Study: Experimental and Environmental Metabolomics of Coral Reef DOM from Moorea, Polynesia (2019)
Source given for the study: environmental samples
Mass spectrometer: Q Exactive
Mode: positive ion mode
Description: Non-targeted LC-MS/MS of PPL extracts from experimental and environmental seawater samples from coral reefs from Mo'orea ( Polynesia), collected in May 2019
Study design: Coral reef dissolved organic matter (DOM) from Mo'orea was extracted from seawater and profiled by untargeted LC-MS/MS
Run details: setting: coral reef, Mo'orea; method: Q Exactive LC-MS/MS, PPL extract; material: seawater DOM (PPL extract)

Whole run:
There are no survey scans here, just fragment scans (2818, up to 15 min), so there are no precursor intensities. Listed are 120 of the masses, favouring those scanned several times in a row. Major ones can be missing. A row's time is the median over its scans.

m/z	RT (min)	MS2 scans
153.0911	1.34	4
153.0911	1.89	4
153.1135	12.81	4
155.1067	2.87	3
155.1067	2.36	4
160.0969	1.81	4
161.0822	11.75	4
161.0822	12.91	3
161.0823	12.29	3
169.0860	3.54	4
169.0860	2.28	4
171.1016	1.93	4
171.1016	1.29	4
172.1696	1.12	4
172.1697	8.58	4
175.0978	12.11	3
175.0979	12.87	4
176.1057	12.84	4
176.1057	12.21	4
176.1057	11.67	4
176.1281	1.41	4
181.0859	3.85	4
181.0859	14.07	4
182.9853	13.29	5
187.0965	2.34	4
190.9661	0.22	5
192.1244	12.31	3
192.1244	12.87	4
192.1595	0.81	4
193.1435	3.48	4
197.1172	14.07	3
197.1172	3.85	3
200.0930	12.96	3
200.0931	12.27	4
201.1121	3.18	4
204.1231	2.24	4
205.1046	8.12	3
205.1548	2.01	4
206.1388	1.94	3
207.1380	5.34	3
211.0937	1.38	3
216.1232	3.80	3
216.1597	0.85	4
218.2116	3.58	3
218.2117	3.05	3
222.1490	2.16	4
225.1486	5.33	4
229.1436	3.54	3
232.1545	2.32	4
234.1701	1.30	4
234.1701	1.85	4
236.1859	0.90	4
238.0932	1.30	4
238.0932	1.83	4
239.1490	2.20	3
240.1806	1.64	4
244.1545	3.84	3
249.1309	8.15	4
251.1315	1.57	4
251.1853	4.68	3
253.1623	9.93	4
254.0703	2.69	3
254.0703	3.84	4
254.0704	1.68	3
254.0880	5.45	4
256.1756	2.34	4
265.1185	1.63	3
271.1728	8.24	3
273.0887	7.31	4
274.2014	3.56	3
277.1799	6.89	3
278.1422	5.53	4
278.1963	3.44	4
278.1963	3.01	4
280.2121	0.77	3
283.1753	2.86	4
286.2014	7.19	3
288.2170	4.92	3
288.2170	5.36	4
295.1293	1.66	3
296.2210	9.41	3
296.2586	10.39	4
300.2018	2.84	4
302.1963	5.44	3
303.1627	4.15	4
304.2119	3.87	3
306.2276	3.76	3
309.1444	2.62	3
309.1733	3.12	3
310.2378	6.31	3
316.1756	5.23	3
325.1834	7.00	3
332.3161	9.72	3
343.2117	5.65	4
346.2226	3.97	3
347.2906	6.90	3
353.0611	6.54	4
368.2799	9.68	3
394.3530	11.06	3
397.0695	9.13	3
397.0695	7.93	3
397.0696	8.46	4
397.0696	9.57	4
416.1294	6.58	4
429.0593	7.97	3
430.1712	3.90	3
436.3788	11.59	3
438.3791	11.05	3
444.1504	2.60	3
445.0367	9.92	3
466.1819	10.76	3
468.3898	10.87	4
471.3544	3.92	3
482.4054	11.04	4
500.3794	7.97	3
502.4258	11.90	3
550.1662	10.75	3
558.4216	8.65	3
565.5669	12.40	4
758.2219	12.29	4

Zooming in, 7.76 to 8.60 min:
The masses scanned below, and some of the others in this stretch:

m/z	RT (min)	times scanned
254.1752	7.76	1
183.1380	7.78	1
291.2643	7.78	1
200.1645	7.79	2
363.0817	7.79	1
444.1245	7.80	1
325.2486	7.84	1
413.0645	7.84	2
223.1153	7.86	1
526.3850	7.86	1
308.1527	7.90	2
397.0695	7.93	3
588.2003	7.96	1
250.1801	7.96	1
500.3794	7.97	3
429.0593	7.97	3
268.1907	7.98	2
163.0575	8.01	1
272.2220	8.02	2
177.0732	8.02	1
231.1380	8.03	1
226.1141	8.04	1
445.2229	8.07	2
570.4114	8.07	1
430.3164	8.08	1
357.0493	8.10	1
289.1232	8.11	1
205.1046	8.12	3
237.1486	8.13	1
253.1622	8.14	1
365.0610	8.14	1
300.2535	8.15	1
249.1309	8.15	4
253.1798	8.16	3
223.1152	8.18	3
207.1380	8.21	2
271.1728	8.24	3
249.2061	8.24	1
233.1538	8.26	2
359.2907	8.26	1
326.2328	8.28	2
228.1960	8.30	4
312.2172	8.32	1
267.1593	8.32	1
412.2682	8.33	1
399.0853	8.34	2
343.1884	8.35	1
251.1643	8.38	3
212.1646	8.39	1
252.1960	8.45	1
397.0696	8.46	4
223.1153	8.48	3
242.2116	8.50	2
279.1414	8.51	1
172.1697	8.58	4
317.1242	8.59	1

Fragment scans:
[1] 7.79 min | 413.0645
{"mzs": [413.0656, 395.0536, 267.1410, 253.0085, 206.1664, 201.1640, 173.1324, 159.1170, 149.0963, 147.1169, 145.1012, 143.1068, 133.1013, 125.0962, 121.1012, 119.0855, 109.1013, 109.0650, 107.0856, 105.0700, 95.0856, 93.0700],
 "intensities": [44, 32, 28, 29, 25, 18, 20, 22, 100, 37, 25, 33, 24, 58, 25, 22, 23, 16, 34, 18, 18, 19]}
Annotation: Mass differences fit H2O to 395.0536. Tentative formulas, best first: C16H22BrN4O2S+, score 0.52; C16H17N2O9S+, score 0.15. If right, neutral C16H21BrN4O2S, [M+H]+. If C16H22BrN4O2S+: assigned ions: 149.0963 C10H13O+, 147.1169 C11H15+, 125.0962 C8H13O+. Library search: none.

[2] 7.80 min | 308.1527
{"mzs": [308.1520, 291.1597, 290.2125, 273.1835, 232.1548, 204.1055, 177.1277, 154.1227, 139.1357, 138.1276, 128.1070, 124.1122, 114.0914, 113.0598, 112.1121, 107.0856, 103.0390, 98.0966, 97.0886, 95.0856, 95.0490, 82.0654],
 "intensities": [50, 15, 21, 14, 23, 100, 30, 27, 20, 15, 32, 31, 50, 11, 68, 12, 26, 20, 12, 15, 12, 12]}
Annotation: Tentative formulas, best first: C13H26NO5S+, score 0.68. If right, neutral C13H25NO5S, [M+H]+. If C13H26NO5S+: fragments: 204.1055 C9H18NO2S+, 177.1277 C12H17O+, 128.1070 C7H14NO+, 124.1122 C8H14N+, 114.0914 C6H12NO+, 112.1121 C7H14N+. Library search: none.

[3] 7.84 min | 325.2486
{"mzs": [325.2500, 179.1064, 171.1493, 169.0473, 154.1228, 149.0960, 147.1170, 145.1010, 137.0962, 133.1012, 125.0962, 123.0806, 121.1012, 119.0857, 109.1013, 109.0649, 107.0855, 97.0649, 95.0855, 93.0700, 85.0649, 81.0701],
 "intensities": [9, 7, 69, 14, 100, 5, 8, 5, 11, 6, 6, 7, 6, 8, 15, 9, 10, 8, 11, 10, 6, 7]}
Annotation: Assigned product ions: 171.1493 C9H19N2O+, 154.1228 C9H16NO+, 109.1013 C8H13+. C18H33N2O3+; most likely C18H32N2O3 as [M+H]+. No structure assigned.

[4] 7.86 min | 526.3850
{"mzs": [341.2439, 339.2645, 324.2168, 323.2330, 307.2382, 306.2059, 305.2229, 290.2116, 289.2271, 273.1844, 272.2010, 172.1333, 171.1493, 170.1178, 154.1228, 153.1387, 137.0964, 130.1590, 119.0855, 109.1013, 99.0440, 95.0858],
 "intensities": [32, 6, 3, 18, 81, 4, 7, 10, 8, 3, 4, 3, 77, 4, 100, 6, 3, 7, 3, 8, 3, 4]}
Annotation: Fragments: 341.2439 C18H33N2O4+, 307.2382 C18H31N2O2+, 171.1493 C9H19N2O+, 154.1228 C9H16NO+. Best ion formula, uncertain: C28H52N3O6+.

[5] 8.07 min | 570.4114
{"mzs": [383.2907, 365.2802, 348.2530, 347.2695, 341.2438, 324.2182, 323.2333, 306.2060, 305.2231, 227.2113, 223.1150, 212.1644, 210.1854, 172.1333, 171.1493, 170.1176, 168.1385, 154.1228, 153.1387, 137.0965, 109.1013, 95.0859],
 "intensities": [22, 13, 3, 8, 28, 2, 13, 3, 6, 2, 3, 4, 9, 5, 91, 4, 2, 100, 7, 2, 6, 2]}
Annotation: Assigned product ions: 341.2438 C18H33N2O4+, 171.1493 C9H19N2O+, 154.1228 C9H16NO+. Best ion formula, uncertain: C30H56N3O7+.

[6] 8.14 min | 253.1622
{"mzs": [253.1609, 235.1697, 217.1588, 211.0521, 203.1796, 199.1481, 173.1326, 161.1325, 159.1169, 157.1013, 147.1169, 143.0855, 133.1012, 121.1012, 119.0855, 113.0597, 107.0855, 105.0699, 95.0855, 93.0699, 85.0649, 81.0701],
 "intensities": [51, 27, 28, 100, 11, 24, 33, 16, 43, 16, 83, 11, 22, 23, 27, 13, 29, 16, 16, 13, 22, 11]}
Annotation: Fragments with one fitting formula: 147.1169 C11H15+, 133.1012 C10H13+, 119.0855 C9H11+, 107.0855 C8H11+, 85.0649 C5H9O+. No formula scored well. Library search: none.

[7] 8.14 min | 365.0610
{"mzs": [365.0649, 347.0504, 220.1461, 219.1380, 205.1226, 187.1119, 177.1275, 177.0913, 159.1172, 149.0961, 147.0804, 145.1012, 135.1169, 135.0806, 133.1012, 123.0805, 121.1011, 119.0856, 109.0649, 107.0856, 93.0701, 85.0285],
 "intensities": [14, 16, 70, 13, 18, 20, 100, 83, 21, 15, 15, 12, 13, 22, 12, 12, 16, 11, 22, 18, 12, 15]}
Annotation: Mass differences fit H2O to 347.0504. Fragments with one fitting formula: 159.1172 C12H15+, 149.0961 C10H13O+, 135.0806 C9H11O+, 109.0649 C7H9O+, 107.0856 C8H11+. No formula scored well. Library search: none.

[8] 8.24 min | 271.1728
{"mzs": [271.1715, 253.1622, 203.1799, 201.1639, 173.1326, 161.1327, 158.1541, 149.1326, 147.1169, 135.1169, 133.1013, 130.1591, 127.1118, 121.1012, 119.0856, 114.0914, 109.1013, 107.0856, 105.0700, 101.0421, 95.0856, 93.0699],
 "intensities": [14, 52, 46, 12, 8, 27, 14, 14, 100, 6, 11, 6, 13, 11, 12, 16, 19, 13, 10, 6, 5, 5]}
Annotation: Peaks explained: 253.1622 C15H25OS+, 203.1799 C15H23+, 161.1327 C12H17+, 147.1169 C11H15+. The ion is C15H27O2S+.

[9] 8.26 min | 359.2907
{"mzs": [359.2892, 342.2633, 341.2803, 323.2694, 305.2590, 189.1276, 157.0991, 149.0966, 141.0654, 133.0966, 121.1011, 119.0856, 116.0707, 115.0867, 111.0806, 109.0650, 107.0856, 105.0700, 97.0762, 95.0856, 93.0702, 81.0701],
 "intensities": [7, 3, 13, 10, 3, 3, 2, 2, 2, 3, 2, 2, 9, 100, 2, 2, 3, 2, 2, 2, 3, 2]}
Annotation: Mass differences fit H2O to 341.2803, 2 H2O to 323.2694. Assigned product ions: 341.2803 C19H37N2O3+, 323.2694 C19H35N2O2+, 116.0707 C5H10NO2+, 115.0867 C5H11N2O+. [M+H]+ of C19H38N2O4; probably 3-hydroxytetradecanoyl ornithine, CCCCCCCCCCCC(O)CC(=O)NC(CCCN)C(=O)O or a near isomer. Likely class: Carboxylic acids and derivatives.

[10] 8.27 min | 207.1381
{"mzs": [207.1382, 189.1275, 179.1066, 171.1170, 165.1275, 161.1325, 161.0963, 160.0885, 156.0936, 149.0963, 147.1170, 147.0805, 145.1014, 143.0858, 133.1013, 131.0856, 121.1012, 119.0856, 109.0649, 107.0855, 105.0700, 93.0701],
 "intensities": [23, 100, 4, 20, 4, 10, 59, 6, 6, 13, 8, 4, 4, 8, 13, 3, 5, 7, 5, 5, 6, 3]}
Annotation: Assigned ions: 189.1275 C13H17O+, 171.1170 C13H15+, 161.0963 C11H13O+. The ion is C13H19O2+.

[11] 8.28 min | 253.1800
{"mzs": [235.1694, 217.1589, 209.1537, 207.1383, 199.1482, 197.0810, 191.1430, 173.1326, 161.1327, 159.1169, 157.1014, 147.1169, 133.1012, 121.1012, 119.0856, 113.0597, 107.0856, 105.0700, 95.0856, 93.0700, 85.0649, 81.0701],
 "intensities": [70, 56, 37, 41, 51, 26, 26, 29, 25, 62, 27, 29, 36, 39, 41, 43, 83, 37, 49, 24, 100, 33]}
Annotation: Fragment formulas: 107.0856 C8H11+, 85.0649 C5H9O+. The ion is C15H25O3+.

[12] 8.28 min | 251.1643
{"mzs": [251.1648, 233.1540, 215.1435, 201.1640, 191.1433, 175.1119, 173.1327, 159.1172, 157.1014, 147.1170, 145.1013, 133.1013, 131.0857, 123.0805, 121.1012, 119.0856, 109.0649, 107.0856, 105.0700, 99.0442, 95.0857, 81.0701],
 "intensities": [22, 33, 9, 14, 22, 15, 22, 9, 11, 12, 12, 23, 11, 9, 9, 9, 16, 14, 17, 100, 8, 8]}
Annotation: Fragments: 233.1540 C15H21O2+, 133.1013 C10H13+, 99.0442 C5H7O2+. The ion is C15H23O3+.

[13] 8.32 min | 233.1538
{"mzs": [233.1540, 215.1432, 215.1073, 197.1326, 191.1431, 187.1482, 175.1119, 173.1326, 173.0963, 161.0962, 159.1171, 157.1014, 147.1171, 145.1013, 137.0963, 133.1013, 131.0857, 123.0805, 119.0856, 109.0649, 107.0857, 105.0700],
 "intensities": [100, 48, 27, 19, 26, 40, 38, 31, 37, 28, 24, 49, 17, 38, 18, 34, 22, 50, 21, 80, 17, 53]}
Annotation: Fragment formulas: 109.0649 C7H9O+, 105.0700 C8H9+. The ion is C15H21O2+.

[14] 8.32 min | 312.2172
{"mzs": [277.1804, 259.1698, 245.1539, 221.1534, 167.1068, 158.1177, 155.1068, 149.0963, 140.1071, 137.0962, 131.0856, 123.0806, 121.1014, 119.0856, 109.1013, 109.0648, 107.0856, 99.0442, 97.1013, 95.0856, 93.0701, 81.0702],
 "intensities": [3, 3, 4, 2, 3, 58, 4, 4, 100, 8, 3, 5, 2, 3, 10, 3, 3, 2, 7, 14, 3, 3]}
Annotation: The ion is C17H30NO4+.

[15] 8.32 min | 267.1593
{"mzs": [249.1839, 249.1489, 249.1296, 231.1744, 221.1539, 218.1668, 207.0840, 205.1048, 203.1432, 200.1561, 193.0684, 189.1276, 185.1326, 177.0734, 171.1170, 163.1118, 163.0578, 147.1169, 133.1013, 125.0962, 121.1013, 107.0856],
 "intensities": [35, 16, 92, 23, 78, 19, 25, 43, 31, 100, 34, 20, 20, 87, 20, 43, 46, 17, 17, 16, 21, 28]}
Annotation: Mass differences fit H2O to 249.1489, CH2O2 to 221.1539, CH2O2 + H2O to 203.1432. Fragment formulas: 221.1539 C14H21O2+, 203.1432 C14H19O+, 163.1118 C11H15O+. The ion is C15H23O4+.

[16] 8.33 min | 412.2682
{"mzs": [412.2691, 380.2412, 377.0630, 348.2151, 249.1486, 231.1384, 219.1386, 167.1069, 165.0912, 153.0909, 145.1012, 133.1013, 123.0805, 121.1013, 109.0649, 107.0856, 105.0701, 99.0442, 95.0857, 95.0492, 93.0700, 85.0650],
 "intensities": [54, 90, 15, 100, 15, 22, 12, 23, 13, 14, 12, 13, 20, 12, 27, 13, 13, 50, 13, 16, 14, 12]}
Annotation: Mass differences fit CH4O to 380.2412. Best ion formula, uncertain: C22H38NO6+. This scan alone may not settle the call.

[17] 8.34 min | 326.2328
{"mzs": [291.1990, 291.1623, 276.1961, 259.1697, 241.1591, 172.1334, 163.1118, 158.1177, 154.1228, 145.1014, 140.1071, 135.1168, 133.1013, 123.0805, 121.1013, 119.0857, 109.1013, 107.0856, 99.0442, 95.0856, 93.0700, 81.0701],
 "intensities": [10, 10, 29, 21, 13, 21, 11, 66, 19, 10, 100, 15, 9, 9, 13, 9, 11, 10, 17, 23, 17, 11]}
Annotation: Fragments: 158.1177 C8H16NO2+, 140.1071 C8H14NO+. The ion is C18H32NO4+.

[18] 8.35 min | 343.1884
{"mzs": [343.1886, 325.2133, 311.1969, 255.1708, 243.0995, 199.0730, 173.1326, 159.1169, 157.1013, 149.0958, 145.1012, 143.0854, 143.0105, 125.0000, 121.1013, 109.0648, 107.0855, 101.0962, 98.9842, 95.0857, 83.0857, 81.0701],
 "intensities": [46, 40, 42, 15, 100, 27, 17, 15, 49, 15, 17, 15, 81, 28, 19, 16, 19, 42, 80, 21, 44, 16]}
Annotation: Assigned ions: 243.0995 C8H20O6P+, 143.0105 C2H8O5P+. [M+H]+ of C14H31O7P; a weak lead is bis(2-butoxyethyl) 2-hydroxyethyl phosphate, CCCCOCCOP(=O)(OCCO)OCCOCCCC or something close to it.
Structure candidates for C14H31O7P [M+H]+, most likely first:
bis(2-butoxyethyl) 2-hydroxyethyl phosphate, CCCCOCCOP(=O)(OCCO)OCCOCCCC: 27%
not listed: 73%

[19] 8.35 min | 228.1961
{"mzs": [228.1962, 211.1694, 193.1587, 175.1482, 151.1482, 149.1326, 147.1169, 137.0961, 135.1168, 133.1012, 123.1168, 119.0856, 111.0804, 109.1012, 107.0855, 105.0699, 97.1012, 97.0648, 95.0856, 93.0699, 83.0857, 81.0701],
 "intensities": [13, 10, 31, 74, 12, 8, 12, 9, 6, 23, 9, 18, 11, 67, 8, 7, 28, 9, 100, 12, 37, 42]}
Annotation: The ion is C13H26NO2+. Likely class: Fatty Acyls.

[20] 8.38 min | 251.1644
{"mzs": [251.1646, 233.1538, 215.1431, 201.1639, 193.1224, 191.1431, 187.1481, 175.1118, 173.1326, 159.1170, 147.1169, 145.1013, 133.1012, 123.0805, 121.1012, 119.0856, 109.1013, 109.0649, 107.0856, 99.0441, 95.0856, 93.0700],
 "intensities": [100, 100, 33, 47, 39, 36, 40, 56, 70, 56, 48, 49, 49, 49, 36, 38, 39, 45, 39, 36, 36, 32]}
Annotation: Peaks explained: 233.1538 C15H21O2+, 175.1118 C12H15O+, 173.1326 C13H17+. C15H23O3+; most likely C15H22O3 as [M+H]+. No structure assigned.

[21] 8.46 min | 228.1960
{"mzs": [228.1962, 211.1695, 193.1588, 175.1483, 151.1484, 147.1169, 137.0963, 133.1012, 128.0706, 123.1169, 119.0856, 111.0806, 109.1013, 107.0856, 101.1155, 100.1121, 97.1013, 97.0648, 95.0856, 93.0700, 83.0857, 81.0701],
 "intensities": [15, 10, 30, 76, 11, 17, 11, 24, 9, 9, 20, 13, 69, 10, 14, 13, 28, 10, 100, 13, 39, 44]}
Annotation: The ion is C13H26NO2+. Likely class: Fatty Acyls.

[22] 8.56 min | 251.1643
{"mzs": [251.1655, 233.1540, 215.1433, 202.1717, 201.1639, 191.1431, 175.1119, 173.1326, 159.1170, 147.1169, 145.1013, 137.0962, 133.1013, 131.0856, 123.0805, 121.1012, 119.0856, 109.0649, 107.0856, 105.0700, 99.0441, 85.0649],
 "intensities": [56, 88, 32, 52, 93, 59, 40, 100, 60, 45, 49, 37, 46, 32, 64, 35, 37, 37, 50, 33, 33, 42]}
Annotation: Fragment formulas: 233.1540 C15H21O2+, 191.1431 C13H19O+, 173.1326 C13H17+, 159.1170 C12H15+, 145.1013 C11H13+, 107.0856 C8H11+. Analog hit: 5-hydroxyculmorin | CC1(C)C(O)CCC2(C)C3C(O)CC2(C)C(O)C31 | [M+H-H2O]+ | delta +13.9793 | +O -H2. 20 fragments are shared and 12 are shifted. Ion formula C15H23O3+. Probably CH2 oxidized to a carbonyl; the site is not known. The formula is firmer than the structure.

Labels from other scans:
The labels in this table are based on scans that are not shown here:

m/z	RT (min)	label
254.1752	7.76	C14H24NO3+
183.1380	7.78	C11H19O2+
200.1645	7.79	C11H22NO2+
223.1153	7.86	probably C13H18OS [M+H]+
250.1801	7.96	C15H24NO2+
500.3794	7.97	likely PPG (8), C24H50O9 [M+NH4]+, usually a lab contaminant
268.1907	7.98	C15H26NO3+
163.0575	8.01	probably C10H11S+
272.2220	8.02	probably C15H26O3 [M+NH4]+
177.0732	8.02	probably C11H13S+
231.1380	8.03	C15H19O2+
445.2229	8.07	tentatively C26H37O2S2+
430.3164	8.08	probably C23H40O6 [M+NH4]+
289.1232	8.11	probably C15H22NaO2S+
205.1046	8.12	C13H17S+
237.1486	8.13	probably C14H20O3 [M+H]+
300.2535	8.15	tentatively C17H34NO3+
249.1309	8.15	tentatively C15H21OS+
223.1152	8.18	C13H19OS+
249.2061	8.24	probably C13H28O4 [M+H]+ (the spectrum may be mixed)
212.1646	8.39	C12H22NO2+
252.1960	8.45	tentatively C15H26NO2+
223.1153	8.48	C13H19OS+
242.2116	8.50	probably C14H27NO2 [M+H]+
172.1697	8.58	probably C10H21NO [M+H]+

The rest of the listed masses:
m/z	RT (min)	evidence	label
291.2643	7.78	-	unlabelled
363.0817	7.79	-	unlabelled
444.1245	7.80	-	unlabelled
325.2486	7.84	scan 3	probably C18H32N2O3 [M+H]+
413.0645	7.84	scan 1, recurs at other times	unlabelled (perhaps background, or a peak's tail)
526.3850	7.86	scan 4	tentatively C28H52N3O6+
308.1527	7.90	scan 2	unlabelled
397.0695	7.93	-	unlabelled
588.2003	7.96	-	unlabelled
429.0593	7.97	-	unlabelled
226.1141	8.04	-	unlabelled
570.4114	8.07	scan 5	tentatively C30H56N3O7+
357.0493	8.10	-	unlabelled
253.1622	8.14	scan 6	unlabelled
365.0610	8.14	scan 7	unlabelled
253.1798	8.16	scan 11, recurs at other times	C15H25O3+ (perhaps background, or a peak's tail)
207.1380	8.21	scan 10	C13H19O2+
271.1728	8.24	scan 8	C15H27O2S+
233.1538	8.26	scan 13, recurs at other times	C15H21O2+ (perhaps background, or a peak's tail)
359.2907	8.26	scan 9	likely 3-hydroxytetradecanoyl ornithine or an isomer, C19H38N2O4 [M+H]+
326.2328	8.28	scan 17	C18H32NO4+
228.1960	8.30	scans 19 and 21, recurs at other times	C13H26NO2+ (perhaps background, or a peak's tail)
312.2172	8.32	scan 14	C17H30NO4+
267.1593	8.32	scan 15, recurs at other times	probably C15H23O4+ (perhaps background, or a peak's tail)
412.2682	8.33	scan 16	tentatively C22H38NO6+
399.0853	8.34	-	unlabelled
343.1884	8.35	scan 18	tentatively bis(2-butoxyethyl) 2-hydroxyethyl phosphate or an isomer, C14H31O7P [M+H]+, usually a lab contaminant
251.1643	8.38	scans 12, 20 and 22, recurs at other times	probably C15H22O3 [M+H]+ (perhaps background, or a peak's tail)
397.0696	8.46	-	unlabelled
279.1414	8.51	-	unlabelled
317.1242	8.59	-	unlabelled